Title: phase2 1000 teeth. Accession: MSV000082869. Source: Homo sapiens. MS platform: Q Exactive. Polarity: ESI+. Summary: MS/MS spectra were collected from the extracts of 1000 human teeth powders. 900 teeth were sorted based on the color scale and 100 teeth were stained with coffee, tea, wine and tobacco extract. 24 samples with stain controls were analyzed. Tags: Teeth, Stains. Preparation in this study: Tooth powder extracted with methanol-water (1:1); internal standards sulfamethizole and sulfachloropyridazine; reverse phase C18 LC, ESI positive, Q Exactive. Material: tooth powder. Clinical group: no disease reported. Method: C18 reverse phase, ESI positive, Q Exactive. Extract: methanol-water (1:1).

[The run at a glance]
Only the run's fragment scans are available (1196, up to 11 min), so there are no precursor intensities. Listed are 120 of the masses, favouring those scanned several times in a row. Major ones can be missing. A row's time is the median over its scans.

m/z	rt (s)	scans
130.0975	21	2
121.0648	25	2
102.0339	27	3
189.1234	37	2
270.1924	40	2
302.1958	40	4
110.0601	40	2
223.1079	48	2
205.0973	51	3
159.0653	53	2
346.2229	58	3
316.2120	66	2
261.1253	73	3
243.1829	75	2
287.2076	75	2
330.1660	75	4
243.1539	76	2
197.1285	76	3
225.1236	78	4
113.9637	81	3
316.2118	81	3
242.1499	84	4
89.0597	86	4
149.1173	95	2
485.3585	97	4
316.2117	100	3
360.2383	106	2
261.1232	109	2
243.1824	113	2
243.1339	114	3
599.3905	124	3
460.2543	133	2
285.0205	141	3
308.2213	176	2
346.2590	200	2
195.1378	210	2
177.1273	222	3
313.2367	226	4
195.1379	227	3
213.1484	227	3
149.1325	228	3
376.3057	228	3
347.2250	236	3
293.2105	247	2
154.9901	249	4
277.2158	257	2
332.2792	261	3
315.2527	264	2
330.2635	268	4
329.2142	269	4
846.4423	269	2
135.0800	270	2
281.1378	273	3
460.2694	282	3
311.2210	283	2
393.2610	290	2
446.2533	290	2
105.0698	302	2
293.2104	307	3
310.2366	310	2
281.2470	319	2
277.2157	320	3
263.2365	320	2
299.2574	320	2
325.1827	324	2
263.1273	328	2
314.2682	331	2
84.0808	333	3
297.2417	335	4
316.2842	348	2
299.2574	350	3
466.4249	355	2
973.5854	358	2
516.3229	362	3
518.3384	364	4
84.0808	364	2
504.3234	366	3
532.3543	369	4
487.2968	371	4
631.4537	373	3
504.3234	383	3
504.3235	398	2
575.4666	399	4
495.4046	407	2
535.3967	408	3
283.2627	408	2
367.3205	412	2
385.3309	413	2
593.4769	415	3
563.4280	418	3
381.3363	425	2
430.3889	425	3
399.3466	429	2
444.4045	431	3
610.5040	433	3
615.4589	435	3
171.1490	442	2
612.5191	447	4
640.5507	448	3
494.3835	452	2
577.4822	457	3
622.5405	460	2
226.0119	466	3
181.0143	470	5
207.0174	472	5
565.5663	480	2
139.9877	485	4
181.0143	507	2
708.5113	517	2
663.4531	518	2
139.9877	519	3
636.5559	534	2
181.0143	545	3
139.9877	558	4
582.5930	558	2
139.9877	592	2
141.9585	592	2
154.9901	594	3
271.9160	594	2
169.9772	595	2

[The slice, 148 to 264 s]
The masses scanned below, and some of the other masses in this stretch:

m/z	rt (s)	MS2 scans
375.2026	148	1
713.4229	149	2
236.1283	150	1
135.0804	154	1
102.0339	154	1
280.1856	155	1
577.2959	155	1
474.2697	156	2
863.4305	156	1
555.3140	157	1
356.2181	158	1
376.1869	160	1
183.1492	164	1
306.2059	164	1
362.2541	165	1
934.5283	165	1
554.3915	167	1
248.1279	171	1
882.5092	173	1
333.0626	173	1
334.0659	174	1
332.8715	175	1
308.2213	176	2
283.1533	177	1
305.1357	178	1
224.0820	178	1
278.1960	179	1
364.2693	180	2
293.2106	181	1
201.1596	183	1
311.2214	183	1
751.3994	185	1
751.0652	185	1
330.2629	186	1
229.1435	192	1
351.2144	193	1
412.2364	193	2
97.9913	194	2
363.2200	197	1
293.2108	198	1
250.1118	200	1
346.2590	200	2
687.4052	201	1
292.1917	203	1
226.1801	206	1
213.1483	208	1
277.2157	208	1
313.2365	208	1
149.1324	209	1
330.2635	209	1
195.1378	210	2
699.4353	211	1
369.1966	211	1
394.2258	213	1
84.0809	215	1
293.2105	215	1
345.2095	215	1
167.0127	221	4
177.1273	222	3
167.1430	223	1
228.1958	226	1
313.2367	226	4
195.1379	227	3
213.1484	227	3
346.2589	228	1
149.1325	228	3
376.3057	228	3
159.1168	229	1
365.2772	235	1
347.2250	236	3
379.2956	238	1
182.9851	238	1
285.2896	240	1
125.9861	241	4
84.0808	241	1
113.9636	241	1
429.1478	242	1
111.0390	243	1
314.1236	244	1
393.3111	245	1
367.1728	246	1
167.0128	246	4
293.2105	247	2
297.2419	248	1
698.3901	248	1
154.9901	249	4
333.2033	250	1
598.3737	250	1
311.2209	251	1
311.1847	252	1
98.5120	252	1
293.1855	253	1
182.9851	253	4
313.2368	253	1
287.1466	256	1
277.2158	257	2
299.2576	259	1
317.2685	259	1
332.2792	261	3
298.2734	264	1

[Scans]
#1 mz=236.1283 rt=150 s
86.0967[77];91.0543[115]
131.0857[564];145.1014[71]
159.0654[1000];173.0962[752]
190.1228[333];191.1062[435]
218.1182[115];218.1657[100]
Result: C13H18NO3+; most likely C13H17NO3 as [M+H]+. No structure assigned. Confidence 0.71.
Peaks: 86.0967 = C5H12N+; 91.0543 = C7H7+; 131.0857 = C10H11+; 145.1014 = C11H13+; 173.0962 = C12H13O+; 190.1228 = C12H16NO+; 191.1062 = C12H15O2+; 218.1182 = C13H16NO2+

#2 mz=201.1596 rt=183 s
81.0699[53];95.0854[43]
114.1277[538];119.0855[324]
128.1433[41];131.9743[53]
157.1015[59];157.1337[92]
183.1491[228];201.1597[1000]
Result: The ion is C10H21N2O2+. Confidence 0.92.
Peaks: 81.0699 = C6H9+; 95.0854 = C7H11+; 114.1277 = C7H16N+; 119.0855 = C9H11+; 128.1433 = C8H18N+; 157.1337 = C8H17N2O+; 183.1491 = C10H19N2O+; 201.1597 = C10H21N2O2+ (precursor)

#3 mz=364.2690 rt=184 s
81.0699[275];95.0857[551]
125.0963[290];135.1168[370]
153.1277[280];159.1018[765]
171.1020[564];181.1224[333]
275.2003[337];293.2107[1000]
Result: C18H38NO6+; most likely C18H34O6 as [M+NH4]+. No structure assigned. Confidence 0.98. Class: Fatty Acyls.
Peaks: 81.0699 = C6H9+; 95.0857 = C7H11+; 125.0963 = C8H13O+; 135.1168 = C10H15+; 153.1277 = C10H17O+; 159.1018 = C8H15O3+; 171.1020 = C9H15O3+; 181.1224 = C11H17O2+; 275.2003 = C18H27O2+; 293.2107 = C18H29O3+

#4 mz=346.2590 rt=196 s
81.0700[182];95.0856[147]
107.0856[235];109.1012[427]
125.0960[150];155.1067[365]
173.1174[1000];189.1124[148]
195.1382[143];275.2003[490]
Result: C18H36NO5+; most likely C18H32O5 as [M+NH4]+. No structure assigned. Confidence 0.99. Class: Fatty Acyls.
Peaks: 81.0700 = C6H9+; 95.0856 = C7H11+; 107.0856 = C8H11+; 109.1012 = C8H13+; 125.0960 = C8H13O+; 155.1067 = C9H15O2+; 173.1174 = C9H17O3+; 189.1124 = C9H17O4+; 275.2003 = C18H27O2+

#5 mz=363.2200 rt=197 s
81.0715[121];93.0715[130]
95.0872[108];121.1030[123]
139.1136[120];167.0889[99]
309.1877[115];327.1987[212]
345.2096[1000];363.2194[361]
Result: Neutral losses: H2O to 345.2096, 2 H2O to 327.1987, 3 H2O to 309.1877.

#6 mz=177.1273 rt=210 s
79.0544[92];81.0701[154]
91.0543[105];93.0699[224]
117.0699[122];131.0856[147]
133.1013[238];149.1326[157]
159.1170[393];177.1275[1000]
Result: The ion is C12H17O+. Confidence 1.00.
Peaks: 79.0544 = C6H7+; 81.0701 = C6H9+; 91.0543 = C7H7+; 93.0699 = C7H9+; 117.0699 = C9H9+; 131.0856 = C10H11+; 133.1013 = C10H13+; 149.1326 = C11H17+; 159.1170 = C12H15+; 177.1275 = C12H17O+ (precursor)

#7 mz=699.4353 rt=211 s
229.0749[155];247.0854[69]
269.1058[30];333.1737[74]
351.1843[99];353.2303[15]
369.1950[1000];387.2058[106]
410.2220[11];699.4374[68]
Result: Ranked ion formulas (unconfirmed): C39H65NaO7P+ 0.13.

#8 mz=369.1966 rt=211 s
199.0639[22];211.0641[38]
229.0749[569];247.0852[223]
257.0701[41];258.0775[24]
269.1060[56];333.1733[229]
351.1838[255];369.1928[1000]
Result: Reads as metal adduct ion. Confidence 0.60.

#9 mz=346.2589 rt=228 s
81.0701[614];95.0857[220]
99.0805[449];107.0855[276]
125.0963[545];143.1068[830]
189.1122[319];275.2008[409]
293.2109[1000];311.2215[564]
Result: Tentative composition C18H36NO5+. Confidence 0.53.
Peaks: 81.0701 = C6H9+; 95.0857 = C7H11+; 99.0805 = C6H11O+; 107.0855 = C8H11+; 125.0963 = C8H13O+; 143.1068 = C8H15O2+; 189.1122 = C9H17O4+; 275.2008 = C18H27O2+; 293.2109 = C18H29O3+; 311.2215 = C18H31O4+

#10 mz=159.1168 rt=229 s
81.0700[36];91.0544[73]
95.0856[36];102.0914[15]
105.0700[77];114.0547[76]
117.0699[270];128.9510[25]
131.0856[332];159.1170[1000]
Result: The ion is C12H15+. Confidence 1.00.
Peaks: 81.0700 = C6H9+; 91.0544 = C7H7+; 95.0856 = C7H11+; 105.0700 = C8H9+; 117.0699 = C9H9+; 131.0856 = C10H11+; 159.1170 = C12H15+ (precursor)

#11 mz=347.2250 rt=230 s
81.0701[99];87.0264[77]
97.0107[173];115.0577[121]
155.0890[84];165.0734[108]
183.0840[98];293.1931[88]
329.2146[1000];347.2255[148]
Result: Tentative composition C18H35O4S+. Confidence 0.59.
Peaks: 81.0701 = C6H9+; 87.0264 = C4H7S+; 97.0107 = C5H5S+; 115.0577 = C6H11S+; 155.0890 = C9H15S+; 165.0734 = C10H13S+; 183.0840 = C10H15OS+; 293.1931 = C18H29OS+; 329.2146 = C18H33O3S+; 347.2255 = C18H35O4S+ (precursor)

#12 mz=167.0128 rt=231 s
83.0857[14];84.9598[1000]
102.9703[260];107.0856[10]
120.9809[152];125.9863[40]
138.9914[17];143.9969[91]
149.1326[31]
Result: Reads as inorganic or metal-containing ion. Confidence 0.80.

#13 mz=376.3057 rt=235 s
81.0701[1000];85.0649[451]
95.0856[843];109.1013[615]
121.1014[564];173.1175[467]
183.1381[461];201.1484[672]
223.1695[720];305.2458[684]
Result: C20H42NO5+; most likely C20H38O5 as [M+NH4]+. No structure assigned. Confidence 0.75.
Peaks: 81.0701 = C6H9+; 85.0649 = C5H9O+; 95.0856 = C7H11+; 109.1013 = C8H13+; 121.1014 = C9H13+; 173.1175 = C9H17O3+; 183.1381 = C11H19O2+; 201.1484 = C11H21O3+

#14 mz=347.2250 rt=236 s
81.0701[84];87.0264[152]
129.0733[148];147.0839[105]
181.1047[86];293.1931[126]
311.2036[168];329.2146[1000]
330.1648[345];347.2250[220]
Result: Neutral losses: H2O to 329.2146, 2 H2O to 311.2036, 3 H2O to 293.1931. Fragments with one fitting formula: 81.0701 C6H9+.

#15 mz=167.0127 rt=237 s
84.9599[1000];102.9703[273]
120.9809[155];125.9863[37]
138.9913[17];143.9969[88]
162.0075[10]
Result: Reads as inorganic or metal-containing ion. Confidence 0.80.

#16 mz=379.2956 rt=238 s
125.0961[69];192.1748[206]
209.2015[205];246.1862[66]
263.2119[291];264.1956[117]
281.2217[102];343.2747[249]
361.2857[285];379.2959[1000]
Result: The ion is C22H39N2O3+. Confidence 0.98.
Peaks: 125.0961 = C8H13O+; 192.1748 = C13H22N+; 209.2015 = C13H25N2+; 246.1862 = C16H24NO+; 263.2119 = C16H27N2O+; 264.1956 = C16H26NO2+; 281.2217 = C16H29N2O2+; 343.2747 = C22H35N2O+; 361.2857 = C22H37N2O2+; 379.2959 = C22H39N2O3+ (precursor)

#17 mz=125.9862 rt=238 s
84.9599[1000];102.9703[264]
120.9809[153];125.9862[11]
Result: Reads as calcium adduct ion (CaC3H4NO2+). Confidence 0.65.

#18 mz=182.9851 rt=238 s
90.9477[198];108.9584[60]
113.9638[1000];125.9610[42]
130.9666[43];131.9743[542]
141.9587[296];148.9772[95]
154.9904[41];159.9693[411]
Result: Reads as inorganic or metal-containing ion. Confidence 0.80.

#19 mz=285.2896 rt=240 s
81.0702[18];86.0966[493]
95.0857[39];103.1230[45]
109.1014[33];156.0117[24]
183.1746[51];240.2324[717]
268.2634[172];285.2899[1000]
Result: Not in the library, but it fragments like a known compound (CCCCCCCCCC(=O)NCCCCCN) offset by +28.0313 = +C2H4. Ion C17H37N2O+, neutral C17H36N2O. Probably C2H4 more (chain two carbons longer, or two methyls); the site is not known. The link is tentative.
Peaks: 81.0702 = C6H9+; 86.0966 = C5H12N+; 95.0857 = C7H11+; 103.1230 = C5H15N2+; 109.1014 = C8H13+; 183.1746 = C12H23O+; 240.2324 = C15H30NO+; 268.2634 = C17H34NO+; 285.2899 = C17H37N2O+ (precursor)

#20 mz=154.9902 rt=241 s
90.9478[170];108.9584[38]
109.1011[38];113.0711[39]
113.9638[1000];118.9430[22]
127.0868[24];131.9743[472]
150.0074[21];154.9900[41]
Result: Reads as inorganic or metal-containing ion. Confidence 0.80.

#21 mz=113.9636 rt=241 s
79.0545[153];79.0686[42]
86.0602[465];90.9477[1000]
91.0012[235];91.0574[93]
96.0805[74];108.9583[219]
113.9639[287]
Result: Unknown.

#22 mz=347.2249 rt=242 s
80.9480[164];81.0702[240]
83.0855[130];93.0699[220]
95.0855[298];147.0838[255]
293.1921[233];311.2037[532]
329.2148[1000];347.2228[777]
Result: Tentative composition C18H35O4S+. This ion alone may not settle the call. Confidence 0.68.
Peaks: 81.0702 = C6H9+; 83.0855 = C6H11+; 93.0699 = C7H9+; 95.0855 = C7H11+; 147.0838 = C7H15OS+; 293.1921 = C18H29OS+; 311.2037 = C18H31O2S+; 329.2148 = C18H33O3S+; 347.2228 = C18H35O4S+ (precursor)

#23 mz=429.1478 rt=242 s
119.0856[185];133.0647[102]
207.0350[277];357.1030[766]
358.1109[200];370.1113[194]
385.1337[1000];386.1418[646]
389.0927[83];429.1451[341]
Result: Ranked ion formulas (unconfirmed): C22H25N2O5S+ 0.51. The first would be C22H24N2O5S as [M+H]+. If C22H25N2O5S+: assigned ions: 386.1418 C21H24NO4S+, 370.1113 C20H20NO4S+, 358.1109 C19H20NO4S+, 133.0647 C9H9O+, 119.0856 C9H11+. Neutral losses: HNCO to 386.1418.

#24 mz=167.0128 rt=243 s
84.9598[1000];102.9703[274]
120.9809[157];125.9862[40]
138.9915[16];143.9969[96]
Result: Reads as inorganic or metal-containing ion. Confidence 0.80.

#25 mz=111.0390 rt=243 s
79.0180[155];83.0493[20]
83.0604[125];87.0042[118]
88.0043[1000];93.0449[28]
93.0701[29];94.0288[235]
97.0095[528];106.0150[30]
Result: Not annotated.

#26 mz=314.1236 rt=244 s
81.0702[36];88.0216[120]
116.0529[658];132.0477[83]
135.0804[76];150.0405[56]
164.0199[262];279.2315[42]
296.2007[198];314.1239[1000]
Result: Tentative composition C14H20NO7+. The call may need more than this one scan.

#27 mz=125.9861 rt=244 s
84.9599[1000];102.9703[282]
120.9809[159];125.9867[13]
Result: Reads as calcium adduct ion (CaC3H4NO2+). Confidence 0.65.

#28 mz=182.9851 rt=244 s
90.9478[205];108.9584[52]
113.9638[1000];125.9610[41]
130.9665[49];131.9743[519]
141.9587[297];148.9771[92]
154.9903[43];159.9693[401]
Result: Reads as iron adduct ion (FeC5H7N2O2+). Confidence 0.91.

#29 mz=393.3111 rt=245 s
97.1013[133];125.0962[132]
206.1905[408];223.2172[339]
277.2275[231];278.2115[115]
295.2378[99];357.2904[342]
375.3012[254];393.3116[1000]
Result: The ion is C23H41N2O3+. Confidence 0.98.
Peaks: 97.1013 = C7H13+; 125.0962 = C8H13O+; 206.1905 = C14H24N+; 223.2172 = C14H27N2+; 277.2275 = C17H29N2O+; 278.2115 = C17H28NO2+; 295.2378 = C17H31N2O2+; 357.2904 = C23H37N2O+; 375.3012 = C23H39N2O2+; 393.3116 = C23H41N2O3+ (precursor)

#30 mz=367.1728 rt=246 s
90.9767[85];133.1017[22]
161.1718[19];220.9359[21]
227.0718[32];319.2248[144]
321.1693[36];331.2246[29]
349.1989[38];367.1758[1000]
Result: Neutral losses: CH2O2 to 321.1693. Fragments with one fitting formula: 133.1017 C10H13+.

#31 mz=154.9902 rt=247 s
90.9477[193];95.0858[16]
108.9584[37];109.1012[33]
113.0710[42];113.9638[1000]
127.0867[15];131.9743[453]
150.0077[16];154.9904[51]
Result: Reads as inorganic or metal-containing ion. Confidence 0.80.

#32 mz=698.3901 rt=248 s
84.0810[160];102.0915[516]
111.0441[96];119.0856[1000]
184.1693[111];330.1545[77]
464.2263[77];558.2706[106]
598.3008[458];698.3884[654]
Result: Ranked ion formulas (unconfirmed): C39H56NO10+ 0.48. Fragments with one fitting formula: 119.0856 C9H11+, 111.0441 C6H7O2+, 102.0915 C5H12NO+, 84.0810 C5H10N+.

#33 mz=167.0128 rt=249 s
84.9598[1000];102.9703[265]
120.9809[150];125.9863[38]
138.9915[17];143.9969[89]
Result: Reads as inorganic or metal-containing ion. Confidence 0.80.

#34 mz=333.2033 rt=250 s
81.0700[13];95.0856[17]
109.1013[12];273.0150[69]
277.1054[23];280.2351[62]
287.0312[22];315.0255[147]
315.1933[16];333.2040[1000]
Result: The ion is C18H30NaO4+. This scan alone may not settle the call.

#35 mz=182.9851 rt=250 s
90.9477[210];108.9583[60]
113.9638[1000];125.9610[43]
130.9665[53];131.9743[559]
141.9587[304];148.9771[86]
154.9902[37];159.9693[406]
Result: Reads as inorganic or metal-containing ion. Confidence 0.80.

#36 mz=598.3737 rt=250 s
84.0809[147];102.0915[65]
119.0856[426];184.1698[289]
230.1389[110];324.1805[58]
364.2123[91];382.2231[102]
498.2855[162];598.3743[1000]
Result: Ranked ion formulas (unconfirmed): C35H52NO7+ 0.71. If C35H52NO7+: assigned ions: 498.2855 C29H40NO6+, 382.2231 C20H32NO6+, 364.2123 C20H30NO5+, 324.1805 C17H26NO5+, 230.1389 C11H20NO4+, 184.1698 C11H22NO+, 119.0856 C9H11+.

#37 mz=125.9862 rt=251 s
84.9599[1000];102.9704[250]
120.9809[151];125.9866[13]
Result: Reads as calcium adduct ion (CaC3H4NO2+). Confidence 0.65.

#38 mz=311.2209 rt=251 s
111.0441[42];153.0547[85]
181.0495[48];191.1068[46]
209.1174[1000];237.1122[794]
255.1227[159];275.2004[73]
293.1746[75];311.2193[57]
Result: The ion is C18H31O4+. This scan alone may not settle the call. Confidence 0.90.
Peaks: 111.0441 = C6H7O2+; 153.0547 = C8H9O3+; 209.1174 = C12H17O3+; 275.2004 = C18H27O2+; 311.2193 = C18H31O4+ (precursor)

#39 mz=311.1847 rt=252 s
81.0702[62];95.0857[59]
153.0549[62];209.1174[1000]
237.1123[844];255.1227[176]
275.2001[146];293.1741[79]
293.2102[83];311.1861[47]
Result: C17H27O5+; most likely C17H26O5 as [M+H]+. No structure assigned. Confidence 0.87.
Peaks: 81.0702 = C6H9+; 95.0857 = C7H11+; 153.0549 = C8H9O3+; 209.1174 = C12H17O3+; 237.1123 = C13H17O4+; 255.1227 = C13H19O5+; 293.1741 = C17H25O4+; 311.1861 = C17H27O5+ (precursor)

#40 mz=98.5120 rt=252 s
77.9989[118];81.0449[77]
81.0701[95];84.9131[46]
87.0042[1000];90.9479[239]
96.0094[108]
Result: Unknown.

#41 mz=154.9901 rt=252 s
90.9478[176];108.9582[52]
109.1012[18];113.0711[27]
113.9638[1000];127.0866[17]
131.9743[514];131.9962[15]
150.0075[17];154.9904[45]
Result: Reads as inorganic or metal-containing ion. Confidence 0.80.

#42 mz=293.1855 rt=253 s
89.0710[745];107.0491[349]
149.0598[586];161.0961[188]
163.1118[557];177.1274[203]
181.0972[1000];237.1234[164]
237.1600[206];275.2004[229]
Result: C16H25N2O3+; most likely C16H24N2O3 as [M+H]+. No structure assigned. Confidence 0.89.
Peaks: 89.0710 = C3H9N2O+; 107.0491 = C7H7O+; 149.0598 = C9H9O2+; 161.0961 = C11H13O+; 163.1118 = C11H15O+; 177.1274 = C12H17O+; 181.0972 = C9H13N2O2+; 237.1234 = C12H17N2O3+; 237.1600 = C13H21N2O2+
Possible structures for C16H24N2O3 [M+H]+ (probability): CCC(=O)NNC(=O)CCc1ccc(O)c(C(C)(C)C)c1 (in silico) 19%; not listed 81%

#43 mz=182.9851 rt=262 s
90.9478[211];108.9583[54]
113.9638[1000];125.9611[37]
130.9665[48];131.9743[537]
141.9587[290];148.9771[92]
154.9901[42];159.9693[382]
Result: Reads as inorganic or metal-containing ion. Confidence 0.80.

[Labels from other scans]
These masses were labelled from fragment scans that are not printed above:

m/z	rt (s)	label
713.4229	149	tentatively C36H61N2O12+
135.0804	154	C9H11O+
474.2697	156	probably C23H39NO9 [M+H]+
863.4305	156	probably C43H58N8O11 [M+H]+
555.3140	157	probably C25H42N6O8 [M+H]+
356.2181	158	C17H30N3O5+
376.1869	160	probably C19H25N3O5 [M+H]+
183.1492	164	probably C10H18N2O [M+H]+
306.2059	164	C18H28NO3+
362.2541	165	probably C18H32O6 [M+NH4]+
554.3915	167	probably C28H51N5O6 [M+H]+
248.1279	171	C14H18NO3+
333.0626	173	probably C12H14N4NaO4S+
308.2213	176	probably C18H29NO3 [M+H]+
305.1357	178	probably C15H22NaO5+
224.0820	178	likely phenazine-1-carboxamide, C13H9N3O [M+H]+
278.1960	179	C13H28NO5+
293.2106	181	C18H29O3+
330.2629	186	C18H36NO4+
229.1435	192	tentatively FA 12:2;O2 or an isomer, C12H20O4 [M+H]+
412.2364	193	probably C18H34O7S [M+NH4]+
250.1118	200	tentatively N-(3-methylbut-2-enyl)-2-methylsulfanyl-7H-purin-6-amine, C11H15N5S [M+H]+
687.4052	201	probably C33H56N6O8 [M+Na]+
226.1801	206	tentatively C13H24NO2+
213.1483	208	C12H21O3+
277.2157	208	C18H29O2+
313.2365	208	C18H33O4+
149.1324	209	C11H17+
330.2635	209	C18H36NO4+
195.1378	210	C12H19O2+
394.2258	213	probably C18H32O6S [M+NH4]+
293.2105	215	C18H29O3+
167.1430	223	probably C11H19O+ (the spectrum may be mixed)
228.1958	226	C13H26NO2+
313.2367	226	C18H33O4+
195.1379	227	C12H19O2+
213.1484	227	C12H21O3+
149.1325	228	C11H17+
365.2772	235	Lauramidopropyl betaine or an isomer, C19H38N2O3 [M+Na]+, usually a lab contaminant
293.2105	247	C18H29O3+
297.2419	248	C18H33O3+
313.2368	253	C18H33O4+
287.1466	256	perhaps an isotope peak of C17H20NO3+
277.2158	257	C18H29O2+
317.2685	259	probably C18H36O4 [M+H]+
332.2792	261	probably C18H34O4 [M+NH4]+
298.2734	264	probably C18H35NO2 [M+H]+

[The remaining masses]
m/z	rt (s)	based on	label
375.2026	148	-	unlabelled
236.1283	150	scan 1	probably C13H17NO3 [M+H]+
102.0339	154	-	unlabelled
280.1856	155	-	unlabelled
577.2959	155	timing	probably [M+Na]+ of the molecule that gives 555.3140 (C25H42N6O8)
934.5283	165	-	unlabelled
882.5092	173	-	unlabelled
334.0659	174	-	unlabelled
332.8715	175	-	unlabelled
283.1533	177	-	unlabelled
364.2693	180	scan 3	probably C18H34O6 [M+NH4]+
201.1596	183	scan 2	C10H21N2O2+
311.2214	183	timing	probably [M+H-2H2O]+ of the molecule that gives 364.2693 (C18H34O6)
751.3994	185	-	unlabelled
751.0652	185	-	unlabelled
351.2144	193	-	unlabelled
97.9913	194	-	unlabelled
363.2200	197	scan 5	unlabelled
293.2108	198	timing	probably [M+H-2H2O]+ of the molecule that gives 346.2590 (C18H32O5)
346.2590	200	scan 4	probably C18H32O5 [M+NH4]+
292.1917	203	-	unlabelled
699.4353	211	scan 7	unlabelled
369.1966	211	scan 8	probably a metal adduct ion
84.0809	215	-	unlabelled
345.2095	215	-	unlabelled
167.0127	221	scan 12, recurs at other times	probably an inorganic or metal-containing ion (perhaps background, or a peak's tail)
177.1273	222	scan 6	C12H17O+
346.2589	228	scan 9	tentatively C18H36NO5+
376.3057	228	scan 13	probably C20H38O5 [M+NH4]+
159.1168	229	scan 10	C12H15+
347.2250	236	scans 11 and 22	tentatively C18H35O4S+
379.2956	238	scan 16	C22H39N2O3+
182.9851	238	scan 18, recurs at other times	probably an inorganic or metal-containing ion (perhaps background, or a peak's tail)
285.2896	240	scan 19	C17H37N2O+
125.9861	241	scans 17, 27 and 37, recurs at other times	probably a calcium adduct ion (perhaps background, or a peak's tail)
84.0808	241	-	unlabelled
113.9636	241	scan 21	unlabelled
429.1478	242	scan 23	unlabelled
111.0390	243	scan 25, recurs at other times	unlabelled (perhaps background, or a peak's tail)
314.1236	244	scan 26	tentatively C14H20NO7+
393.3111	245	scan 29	C23H41N2O3+
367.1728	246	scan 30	unlabelled
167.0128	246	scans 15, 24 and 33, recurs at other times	probably an inorganic or metal-containing ion (perhaps background, or a peak's tail)
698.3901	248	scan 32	unlabelled
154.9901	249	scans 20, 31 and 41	probably an inorganic or metal-containing ion
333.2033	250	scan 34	probably C18H30NaO4+
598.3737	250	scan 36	unlabelled
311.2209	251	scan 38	probably C18H31O4+
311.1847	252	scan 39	probably C17H26O5 [M+H]+
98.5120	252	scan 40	unlabelled
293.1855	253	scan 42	probably C16H24N2O3 [M+H]+
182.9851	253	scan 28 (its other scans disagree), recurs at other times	probably an iron adduct ion (perhaps background, or a peak's tail)
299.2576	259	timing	probably [M+H-H2O]+ of the molecule that gives 317.2685 (C18H36O4)

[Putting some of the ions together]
- At 157 s, 2 masses probably come from one molecule, C25H42N6O8: 555.3140 [M+H]+ and 577.2959 [M+Na]+.
- At 180 s, 2 masses probably come from one molecule, C18H34O6: 364.2693 [M+NH4]+ and 311.2214 [M+H-2H2O]+.
- At 200 s, 2 masses probably come from one molecule, C18H32O5: 346.2590 [M+NH4]+ and 293.2108 [M+H-2H2O]+.
- At 259 s, 2 masses probably come from one molecule, C18H36O4: 317.2685 [M+H]+ and 299.2576 [M+H-H2O]+.